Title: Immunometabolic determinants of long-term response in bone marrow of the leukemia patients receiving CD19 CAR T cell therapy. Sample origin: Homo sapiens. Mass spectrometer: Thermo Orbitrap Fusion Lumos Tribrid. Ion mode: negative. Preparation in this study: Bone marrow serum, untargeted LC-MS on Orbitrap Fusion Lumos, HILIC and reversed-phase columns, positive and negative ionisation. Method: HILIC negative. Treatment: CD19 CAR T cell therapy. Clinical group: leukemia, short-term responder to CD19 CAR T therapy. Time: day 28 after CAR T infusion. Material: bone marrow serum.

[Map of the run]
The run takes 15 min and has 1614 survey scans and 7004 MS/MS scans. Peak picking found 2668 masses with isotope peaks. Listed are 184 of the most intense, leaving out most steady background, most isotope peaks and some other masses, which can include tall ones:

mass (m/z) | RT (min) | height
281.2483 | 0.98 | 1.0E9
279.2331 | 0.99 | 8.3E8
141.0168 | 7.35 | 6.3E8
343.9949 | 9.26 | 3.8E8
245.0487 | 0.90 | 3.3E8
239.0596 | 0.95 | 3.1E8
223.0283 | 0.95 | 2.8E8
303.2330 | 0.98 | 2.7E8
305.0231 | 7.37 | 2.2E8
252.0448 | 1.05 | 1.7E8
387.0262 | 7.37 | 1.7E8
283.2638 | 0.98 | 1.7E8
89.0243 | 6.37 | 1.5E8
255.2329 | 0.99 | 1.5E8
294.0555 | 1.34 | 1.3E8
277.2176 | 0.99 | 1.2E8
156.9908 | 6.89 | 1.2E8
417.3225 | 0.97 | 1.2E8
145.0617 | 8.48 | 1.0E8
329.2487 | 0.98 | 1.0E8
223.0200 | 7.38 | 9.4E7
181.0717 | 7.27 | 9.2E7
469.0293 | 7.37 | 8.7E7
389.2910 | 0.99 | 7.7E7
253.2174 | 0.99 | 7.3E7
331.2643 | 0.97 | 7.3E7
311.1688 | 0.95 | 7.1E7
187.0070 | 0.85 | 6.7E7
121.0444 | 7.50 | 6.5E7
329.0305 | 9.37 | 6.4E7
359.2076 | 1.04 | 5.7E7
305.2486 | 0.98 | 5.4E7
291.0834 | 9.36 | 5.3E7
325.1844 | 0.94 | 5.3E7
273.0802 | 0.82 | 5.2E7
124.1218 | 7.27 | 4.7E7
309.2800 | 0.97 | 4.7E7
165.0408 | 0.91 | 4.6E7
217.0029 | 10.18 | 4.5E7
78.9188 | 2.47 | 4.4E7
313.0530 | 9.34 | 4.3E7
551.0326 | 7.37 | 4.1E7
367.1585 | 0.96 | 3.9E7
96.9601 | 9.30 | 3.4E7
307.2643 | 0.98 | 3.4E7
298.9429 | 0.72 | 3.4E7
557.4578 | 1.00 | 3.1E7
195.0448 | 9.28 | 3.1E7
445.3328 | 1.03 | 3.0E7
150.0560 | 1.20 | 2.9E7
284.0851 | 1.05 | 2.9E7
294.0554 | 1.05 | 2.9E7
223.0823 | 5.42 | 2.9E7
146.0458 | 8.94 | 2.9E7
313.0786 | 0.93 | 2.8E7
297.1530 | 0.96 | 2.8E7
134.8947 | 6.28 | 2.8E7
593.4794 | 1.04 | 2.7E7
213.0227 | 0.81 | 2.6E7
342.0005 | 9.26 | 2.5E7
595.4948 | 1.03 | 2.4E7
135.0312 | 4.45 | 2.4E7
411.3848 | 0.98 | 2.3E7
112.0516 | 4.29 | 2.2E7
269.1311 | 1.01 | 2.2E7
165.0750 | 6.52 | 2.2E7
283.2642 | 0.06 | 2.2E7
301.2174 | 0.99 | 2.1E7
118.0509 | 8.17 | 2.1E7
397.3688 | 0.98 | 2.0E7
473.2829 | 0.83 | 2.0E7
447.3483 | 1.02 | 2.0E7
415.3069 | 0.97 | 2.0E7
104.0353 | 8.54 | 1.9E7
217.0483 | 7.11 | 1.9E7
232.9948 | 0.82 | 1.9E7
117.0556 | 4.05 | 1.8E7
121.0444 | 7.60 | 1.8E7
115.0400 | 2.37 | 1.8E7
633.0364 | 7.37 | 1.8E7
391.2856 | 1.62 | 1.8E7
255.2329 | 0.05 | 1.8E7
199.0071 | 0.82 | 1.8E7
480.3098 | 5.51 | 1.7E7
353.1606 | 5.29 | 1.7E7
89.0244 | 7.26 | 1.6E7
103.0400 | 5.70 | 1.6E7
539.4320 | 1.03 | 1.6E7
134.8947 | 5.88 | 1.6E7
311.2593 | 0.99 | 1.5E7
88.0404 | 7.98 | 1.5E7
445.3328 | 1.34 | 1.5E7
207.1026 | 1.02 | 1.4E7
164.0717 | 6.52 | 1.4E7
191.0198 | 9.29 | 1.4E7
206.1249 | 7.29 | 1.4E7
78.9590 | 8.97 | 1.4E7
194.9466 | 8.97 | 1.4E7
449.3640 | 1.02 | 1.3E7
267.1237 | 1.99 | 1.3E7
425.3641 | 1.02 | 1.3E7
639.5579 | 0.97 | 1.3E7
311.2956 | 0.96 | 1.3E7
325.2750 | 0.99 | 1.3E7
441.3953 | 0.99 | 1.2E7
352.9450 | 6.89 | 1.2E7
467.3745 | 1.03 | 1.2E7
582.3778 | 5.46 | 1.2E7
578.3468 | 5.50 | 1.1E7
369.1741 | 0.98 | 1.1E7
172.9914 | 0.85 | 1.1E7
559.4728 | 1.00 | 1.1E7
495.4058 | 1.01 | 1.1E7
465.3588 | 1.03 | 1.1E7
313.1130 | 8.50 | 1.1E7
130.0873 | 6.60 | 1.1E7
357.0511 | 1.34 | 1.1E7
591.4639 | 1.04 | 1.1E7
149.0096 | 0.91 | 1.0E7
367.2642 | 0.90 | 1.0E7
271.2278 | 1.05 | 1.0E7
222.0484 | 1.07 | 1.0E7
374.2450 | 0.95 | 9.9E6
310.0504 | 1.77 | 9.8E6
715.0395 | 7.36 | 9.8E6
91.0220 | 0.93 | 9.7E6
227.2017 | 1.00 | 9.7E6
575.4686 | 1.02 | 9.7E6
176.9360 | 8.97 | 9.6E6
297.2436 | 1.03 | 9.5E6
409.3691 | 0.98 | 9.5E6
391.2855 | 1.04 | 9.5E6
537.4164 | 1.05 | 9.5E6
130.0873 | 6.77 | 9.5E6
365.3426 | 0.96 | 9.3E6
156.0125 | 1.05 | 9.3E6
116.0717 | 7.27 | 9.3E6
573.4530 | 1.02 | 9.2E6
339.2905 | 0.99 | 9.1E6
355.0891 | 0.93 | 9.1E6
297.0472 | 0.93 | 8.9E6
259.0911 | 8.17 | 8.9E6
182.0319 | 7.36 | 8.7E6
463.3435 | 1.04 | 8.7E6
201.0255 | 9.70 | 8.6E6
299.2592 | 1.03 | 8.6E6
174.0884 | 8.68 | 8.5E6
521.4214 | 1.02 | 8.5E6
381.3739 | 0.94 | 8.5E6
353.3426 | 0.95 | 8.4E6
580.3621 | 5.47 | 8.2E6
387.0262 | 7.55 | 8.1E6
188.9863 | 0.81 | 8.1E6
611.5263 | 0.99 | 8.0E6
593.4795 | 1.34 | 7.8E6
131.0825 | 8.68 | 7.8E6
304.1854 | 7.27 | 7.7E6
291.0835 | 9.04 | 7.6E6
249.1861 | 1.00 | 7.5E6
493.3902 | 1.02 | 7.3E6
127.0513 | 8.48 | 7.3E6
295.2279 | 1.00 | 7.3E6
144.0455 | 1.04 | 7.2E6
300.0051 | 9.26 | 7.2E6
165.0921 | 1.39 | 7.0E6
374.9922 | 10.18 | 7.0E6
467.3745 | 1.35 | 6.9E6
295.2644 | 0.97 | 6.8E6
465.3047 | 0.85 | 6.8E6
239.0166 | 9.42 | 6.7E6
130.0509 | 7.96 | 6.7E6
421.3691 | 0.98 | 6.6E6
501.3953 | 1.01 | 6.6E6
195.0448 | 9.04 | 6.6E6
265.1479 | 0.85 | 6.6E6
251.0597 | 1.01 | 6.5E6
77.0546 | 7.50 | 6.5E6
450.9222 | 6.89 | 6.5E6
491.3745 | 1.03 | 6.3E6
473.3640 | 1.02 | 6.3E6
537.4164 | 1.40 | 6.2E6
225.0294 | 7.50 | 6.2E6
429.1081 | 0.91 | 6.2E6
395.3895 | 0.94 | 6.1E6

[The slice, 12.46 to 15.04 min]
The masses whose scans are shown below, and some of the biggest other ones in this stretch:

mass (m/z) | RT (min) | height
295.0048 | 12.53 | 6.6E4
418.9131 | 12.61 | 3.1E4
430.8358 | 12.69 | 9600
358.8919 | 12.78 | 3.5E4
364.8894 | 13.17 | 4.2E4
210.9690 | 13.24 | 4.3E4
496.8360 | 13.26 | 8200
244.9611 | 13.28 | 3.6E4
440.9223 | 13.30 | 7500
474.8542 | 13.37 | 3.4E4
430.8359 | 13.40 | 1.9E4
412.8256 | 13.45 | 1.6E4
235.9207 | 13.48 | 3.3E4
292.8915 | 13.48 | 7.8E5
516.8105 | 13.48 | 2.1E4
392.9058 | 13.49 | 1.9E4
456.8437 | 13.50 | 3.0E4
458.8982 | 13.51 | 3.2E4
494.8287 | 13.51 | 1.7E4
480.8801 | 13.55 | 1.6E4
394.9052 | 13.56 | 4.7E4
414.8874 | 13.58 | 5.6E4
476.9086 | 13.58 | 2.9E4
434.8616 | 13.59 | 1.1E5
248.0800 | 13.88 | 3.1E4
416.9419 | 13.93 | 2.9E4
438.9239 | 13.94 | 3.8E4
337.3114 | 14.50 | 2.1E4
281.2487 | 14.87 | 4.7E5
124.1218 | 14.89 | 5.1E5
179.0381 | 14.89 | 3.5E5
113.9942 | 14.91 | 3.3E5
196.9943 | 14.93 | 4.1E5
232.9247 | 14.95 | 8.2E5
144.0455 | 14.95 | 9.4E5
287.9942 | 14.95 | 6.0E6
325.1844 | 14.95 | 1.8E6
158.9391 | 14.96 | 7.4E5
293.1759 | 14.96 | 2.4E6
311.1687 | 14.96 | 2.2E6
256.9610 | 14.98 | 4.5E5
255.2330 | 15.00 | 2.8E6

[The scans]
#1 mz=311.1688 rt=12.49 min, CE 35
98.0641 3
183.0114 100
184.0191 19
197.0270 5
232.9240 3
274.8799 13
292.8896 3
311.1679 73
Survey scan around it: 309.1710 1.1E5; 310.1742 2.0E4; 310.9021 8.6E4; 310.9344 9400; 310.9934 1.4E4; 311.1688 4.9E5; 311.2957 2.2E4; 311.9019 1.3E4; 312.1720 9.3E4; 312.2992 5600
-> C17H27O3S-; most likely C17H28O3S as [M-H]-. No structure assigned. Confidence 0.99. Likely class: Benzene and substituted derivatives.
Fragment ions:
- 183.0114: C8H7O3S-
- 184.0191: C8H8O3S-•
- 197.0270: C9H9O3S-
- 311.1679: precursor
Structure candidates for C17H28O3S [M-H]-, most likely first:
- 4-undecan-2-ylbenzenesulfonic acid, CCCCCCCCCC(C)c1ccc(S(=O)(=O)O)cc1: 0.08
- 4-undecan-3-ylbenzenesulfonic acid, CCCCCCCCC(CC)c1ccc(S(=O)(=O)O)cc1: 0.06
- not listed: 0.86

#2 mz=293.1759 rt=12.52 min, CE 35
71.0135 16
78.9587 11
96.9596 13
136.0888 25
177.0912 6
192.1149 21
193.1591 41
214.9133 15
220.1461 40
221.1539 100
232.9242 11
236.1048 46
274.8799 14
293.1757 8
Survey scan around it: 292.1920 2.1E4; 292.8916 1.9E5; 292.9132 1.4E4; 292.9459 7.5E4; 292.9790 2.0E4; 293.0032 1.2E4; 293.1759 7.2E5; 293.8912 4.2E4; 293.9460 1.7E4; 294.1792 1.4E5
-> Composition C17H25O4-; not identified further. Confidence 1.00. Likely class: Prenol lipids.
Fragment ions:
- 71.0135: C3H3O2-
- 136.0888: C9H12O-•
- 177.0912: C11H13O2-
- 192.1149: C12H16O2-•
- 193.1591: C13H21O-
- 220.1461: C14H20O2-•
- 221.1539: C14H21O2- loss of C3H4O2
- 236.1048: C13H16O4-•
- 293.1757: precursor

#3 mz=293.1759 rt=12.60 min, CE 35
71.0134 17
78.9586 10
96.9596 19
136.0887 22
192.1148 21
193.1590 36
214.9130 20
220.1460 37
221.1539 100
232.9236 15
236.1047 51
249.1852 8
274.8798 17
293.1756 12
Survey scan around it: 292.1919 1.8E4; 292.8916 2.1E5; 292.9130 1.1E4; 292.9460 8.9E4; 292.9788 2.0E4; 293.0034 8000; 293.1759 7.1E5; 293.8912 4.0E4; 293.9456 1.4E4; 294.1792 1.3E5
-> Composition C17H25O4-; not identified further. Confidence 1.00. Likely class: Prenol lipids.
Fragment ions:
- 71.0134: C3H3O2-
- 136.0887: C9H12O-•
- 192.1148: C12H16O2-•
- 193.1590: C13H21O-
- 220.1460: C14H20O2-•
- 221.1539: C14H21O2- loss of C3H4O2
- 236.1047: C13H16O4-•
- 249.1852: C16H25O2- loss of CO2
- 293.1756: precursor

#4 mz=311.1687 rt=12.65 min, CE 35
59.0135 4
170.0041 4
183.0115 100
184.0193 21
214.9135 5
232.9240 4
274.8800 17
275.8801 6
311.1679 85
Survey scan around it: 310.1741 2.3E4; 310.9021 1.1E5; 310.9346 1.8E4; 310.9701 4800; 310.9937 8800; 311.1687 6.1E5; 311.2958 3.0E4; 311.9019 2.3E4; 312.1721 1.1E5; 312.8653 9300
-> C17H27O3S-; most likely C17H28O3S as [M-H]-. No structure assigned. Confidence 0.99. Likely class: Benzene and substituted derivatives.
Fragment ions:
- 183.0115: C8H7O3S-
- 184.0193: C8H8O3S-•
- 311.1679: precursor
Structure candidates for C17H28O3S [M-H]-, most likely first:
- 4-undecan-2-ylbenzenesulfonic acid, CCCCCCCCCC(C)c1ccc(S(=O)(=O)O)cc1: 0.08
- 4-undecan-3-ylbenzenesulfonic acid, CCCCCCCCC(CC)c1ccc(S(=O)(=O)O)cc1: 0.06
- not listed: 0.86

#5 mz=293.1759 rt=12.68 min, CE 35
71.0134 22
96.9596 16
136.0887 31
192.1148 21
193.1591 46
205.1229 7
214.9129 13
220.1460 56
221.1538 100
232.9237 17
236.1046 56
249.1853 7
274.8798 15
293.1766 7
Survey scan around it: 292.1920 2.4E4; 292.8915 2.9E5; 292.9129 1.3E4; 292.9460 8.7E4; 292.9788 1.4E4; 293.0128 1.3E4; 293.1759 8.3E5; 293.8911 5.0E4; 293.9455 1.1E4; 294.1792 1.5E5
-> Composition C17H25O4-; not identified further. Confidence 1.00.
Fragment ions:
- 71.0134: C3H3O2-
- 136.0887: C9H12O-•
- 192.1148: C12H16O2-•
- 193.1591: C13H21O-
- 205.1229: C13H17O2- loss of C4H8O2
- 220.1460: C14H20O2-•
- 221.1538: C14H21O2- loss of C3H4O2
- 236.1046: C13H16O4-•
- 249.1853: C16H25O2- loss of CO2
- 293.1766: precursor

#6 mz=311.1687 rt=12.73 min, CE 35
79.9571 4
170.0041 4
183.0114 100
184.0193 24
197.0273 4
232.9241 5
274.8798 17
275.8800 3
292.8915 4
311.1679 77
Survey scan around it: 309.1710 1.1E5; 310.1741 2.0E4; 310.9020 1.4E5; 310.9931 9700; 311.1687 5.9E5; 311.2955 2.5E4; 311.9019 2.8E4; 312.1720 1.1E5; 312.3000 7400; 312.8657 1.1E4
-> C17H27O3S-; most likely C17H28O3S as [M-H]-. No structure assigned. Confidence 1.00. Likely class: Benzene and substituted derivatives.
Fragment ions:
- 183.0114: C8H7O3S-
- 184.0193: C8H8O3S-•
- 311.1679: precursor
Structure candidates for C17H28O3S [M-H]-, most likely first:
- 4-undecan-2-ylbenzenesulfonic acid, CCCCCCCCCC(C)c1ccc(S(=O)(=O)O)cc1: 0.08
- 4-undecan-3-ylbenzenesulfonic acid, CCCCCCCCC(CC)c1ccc(S(=O)(=O)O)cc1: 0.06
- not listed: 0.86

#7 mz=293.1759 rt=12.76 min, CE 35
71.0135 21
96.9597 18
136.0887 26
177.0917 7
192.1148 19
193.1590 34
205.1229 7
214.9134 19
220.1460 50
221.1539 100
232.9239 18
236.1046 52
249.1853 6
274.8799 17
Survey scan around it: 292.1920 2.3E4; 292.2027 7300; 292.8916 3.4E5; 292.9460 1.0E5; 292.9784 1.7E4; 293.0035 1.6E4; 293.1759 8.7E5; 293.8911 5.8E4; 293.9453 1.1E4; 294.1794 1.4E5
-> Composition C17H25O4-; not identified further. Confidence 1.00. Likely class: Prenol lipids.
Fragment ions:
- 71.0135: C3H3O2-
- 136.0887: C9H12O-•
- 177.0917: C11H13O2-
- 192.1148: C12H16O2-•
- 193.1590: C13H21O-
- 205.1229: C13H17O2- loss of C4H8O2
- 220.1460: C14H20O2-•
- 221.1539: C14H21O2- loss of C3H4O2
- 236.1046: C13H16O4-•
- 249.1853: C16H25O2- loss of CO2

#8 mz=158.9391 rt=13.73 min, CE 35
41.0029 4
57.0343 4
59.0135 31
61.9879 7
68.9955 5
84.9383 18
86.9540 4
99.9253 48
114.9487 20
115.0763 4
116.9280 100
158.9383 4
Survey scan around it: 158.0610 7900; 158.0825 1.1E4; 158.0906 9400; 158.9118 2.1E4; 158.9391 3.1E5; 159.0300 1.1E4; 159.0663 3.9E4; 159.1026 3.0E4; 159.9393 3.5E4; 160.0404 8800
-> Reads as inorganic or metal-containing ion. Confidence 0.80.

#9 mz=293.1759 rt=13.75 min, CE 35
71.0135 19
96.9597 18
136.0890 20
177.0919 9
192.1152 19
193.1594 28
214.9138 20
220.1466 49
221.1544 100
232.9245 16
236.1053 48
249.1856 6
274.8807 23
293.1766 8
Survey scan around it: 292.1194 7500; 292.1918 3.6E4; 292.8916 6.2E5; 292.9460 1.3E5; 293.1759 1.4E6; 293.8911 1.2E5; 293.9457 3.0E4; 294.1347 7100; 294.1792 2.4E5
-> Likely CC(C)(C)C1=CC(O)(CCC(=O)O)C=C(C(C)(C)C)C1=O or a close isomer (C17H26O4, [M-H]-). Confidence 0.81. Likely class: Prenol lipids.
Fragment ions:
- 71.0135: C3H3O2-
- 136.0890: C9H12O-•
- 177.0919: C11H13O2-
- 192.1152: C12H16O2-•
- 193.1594: C13H21O-
- 220.1466: C14H20O2-•
- 221.1544: C14H21O2- loss of C3H4O2
- 236.1053: C13H16O4-•
- 249.1856: C16H25O2- loss of CO2
- 293.1766: precursor
Structure candidates for C17H26O4 [M-H]-, most likely first:
- CC(C)(C)C1=CC(O)(CCC(=O)O)C=C(C(C)(C)C)C1=O: 0.44
- not listed: 0.56

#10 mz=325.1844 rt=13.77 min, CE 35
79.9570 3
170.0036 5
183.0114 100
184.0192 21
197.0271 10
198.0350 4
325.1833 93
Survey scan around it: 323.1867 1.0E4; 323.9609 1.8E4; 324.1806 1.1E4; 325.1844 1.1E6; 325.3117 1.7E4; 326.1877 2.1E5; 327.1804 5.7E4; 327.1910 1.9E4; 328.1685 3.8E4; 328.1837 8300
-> [M-H]- of C18H30O3S; a weak lead is 4-dodecan-6-ylbenzenesulfonic acid, CCCCCCC(CCCCC)c1ccc(S(=O)(=O)O)cc1 or something close to it. Confidence 0.52. Likely class: Benzene and substituted derivatives.
Fragment ions:
- 183.0114: C8H7O3S-
- 184.0192: C8H8O3S-•
- 197.0271: C9H9O3S-
- 325.1833: precursor

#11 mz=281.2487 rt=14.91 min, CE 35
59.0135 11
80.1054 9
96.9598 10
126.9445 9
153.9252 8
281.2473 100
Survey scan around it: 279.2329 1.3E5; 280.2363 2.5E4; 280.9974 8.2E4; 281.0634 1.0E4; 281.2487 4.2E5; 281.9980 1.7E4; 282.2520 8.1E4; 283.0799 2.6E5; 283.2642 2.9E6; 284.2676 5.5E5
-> C18H33O2-; most likely C18H34O2 as [M-H]-. No structure assigned.

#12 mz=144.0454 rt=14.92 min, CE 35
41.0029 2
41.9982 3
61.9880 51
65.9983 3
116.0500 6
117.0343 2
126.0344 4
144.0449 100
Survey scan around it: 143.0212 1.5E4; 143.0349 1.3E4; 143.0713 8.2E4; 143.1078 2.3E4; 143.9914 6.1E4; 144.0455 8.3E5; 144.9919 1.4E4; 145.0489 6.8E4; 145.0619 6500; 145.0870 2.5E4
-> Composition C9H6NO-; not identified further.

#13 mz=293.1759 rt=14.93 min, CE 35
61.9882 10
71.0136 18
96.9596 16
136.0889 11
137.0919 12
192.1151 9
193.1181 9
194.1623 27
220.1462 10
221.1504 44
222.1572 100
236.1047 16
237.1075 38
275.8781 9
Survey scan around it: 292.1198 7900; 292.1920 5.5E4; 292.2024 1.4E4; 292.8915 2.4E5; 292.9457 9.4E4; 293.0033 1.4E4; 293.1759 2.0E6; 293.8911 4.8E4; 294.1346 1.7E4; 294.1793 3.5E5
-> Ion formula probably C17H25O4-. Some main peaks are unassigned, so the spectrum may be mixed.

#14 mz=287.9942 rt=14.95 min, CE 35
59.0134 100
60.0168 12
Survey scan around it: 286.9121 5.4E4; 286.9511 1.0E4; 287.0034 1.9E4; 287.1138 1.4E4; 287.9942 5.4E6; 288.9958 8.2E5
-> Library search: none. Candidate ion formulas, none certain: C8H8N3O5P2- 0.39. Low-mass fragments fit 59.0134 C2H3O2-.

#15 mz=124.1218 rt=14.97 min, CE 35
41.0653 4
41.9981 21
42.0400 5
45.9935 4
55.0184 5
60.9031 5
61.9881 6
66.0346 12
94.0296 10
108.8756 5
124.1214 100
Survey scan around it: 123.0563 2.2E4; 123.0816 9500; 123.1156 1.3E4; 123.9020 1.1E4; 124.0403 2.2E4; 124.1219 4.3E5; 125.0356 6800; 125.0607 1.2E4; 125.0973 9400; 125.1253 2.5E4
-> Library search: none. No confident formula.

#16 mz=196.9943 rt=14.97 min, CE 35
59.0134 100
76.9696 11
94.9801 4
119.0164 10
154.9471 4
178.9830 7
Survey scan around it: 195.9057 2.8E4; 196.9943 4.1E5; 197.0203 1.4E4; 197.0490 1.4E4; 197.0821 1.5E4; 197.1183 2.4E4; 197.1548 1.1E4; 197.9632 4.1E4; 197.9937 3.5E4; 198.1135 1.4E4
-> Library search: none. Candidate ion formulas, none certain: C5H9O4S2- 0.73. Top candidate: [M-H]- of C5H10O4S2. Assuming C5H9O4S2-: assigned ions: 178.9830 C5H7O3S2-, 119.0164 C4H7O2S-, 76.9696 CHO2S-, 59.0134 C2H3O2-.

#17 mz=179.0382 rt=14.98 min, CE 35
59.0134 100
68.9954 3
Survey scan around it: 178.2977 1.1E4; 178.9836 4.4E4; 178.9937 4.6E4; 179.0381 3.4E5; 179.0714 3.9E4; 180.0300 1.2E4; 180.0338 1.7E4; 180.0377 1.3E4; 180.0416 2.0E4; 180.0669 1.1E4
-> C6H11O4S-; most likely C6H12O4S as [M-H]-. No structure assigned. A better scan would help confirm this. Confidence 0.83.
Fragment ions:
- 59.0134: C2H3O2-

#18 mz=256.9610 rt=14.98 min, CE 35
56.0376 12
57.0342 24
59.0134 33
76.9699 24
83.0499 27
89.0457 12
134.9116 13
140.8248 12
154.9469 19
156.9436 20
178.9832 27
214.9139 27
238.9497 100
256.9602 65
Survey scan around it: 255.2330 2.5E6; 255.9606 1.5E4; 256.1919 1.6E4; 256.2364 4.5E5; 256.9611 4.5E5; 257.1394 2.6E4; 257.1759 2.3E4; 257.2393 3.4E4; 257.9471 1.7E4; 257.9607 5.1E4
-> Reads as inorganic or metal-containing ion. Confidence 0.80. The spectrum may be mixed.

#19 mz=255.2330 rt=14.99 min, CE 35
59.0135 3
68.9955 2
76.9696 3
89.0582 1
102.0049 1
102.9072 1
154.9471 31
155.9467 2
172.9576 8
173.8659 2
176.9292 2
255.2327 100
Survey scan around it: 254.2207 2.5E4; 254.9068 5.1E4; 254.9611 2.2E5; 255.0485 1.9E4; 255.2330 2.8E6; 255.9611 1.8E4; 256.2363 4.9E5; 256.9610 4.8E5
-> Composition C16H31O2-; not identified further.

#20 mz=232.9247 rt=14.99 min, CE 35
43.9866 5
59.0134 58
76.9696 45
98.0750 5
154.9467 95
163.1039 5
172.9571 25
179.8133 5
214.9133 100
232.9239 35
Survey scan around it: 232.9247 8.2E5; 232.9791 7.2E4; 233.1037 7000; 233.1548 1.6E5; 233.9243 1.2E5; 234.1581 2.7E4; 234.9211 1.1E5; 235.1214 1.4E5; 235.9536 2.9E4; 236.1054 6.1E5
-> Reads as inorganic or metal-containing ion. Confidence 0.80.

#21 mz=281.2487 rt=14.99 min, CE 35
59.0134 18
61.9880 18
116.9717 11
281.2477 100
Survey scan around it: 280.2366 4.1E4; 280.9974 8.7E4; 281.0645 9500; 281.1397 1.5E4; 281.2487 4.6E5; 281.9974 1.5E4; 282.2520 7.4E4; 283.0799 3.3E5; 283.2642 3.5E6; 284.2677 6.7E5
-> Ion formula probably C18H33O2-.

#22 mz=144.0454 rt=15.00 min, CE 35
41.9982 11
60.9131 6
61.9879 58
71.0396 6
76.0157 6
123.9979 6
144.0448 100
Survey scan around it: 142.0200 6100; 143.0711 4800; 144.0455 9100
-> Ion formula probably C9H6NO-.

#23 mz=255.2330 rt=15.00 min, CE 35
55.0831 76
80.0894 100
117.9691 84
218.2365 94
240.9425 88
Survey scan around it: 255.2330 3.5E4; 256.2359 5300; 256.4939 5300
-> Ion formula probably C16H31O2-. Some main peaks are unassigned, so the spectrum may be mixed.

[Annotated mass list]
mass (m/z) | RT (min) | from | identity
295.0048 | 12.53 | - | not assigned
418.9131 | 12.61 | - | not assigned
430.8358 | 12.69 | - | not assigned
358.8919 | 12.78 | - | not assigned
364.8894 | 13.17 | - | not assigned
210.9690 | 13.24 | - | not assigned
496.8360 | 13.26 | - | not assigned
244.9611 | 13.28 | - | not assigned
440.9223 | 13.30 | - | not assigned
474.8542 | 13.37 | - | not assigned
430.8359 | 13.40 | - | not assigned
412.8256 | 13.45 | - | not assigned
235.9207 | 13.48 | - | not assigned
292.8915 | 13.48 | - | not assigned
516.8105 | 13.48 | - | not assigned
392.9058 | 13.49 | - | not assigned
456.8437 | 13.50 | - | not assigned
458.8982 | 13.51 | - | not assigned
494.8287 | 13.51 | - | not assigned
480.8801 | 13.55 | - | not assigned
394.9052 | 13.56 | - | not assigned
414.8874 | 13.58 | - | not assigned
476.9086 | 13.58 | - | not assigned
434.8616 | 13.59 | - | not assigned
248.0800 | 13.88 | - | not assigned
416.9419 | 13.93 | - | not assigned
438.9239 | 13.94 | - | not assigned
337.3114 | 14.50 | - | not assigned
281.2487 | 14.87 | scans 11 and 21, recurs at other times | probably C18H34O2 [M-H]- (perhaps background, or a peak's tail)
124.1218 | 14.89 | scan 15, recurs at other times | not assigned (perhaps background, or a peak's tail)
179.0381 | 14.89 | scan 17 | probably C6H12O4S [M-H]-
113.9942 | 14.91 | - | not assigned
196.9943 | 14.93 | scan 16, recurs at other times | not assigned (perhaps background, or a peak's tail)
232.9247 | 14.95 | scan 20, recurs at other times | probably an inorganic or metal-containing ion (perhaps background, or a peak's tail)
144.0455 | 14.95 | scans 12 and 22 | probably C9H6NO-
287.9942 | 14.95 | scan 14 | not assigned
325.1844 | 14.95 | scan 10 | tentatively 4-dodecan-6-ylbenzenesulfonic acid or an isomer, C18H30O3S [M-H]-, usually a lab contaminant
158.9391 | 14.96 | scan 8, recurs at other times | probably an inorganic or metal-containing ion (perhaps background, or a peak's tail)
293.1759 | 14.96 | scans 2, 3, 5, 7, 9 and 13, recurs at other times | likely CC(C)(C)C1=CC(O)(CCC(=O)O)C=C(C(C)(C)C)C1=O or an isomer, C17H26O4 [M-H]-, usually a lab contaminant (perhaps background, or a peak's tail)
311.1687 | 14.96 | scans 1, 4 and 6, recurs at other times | probably C17H28O3S [M-H]- (perhaps background, or a peak's tail)
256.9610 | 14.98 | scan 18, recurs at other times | probably an inorganic or metal-containing ion (perhaps background, or a peak's tail)
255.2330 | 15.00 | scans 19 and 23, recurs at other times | probably C16H31O2- (perhaps background, or a peak's tail)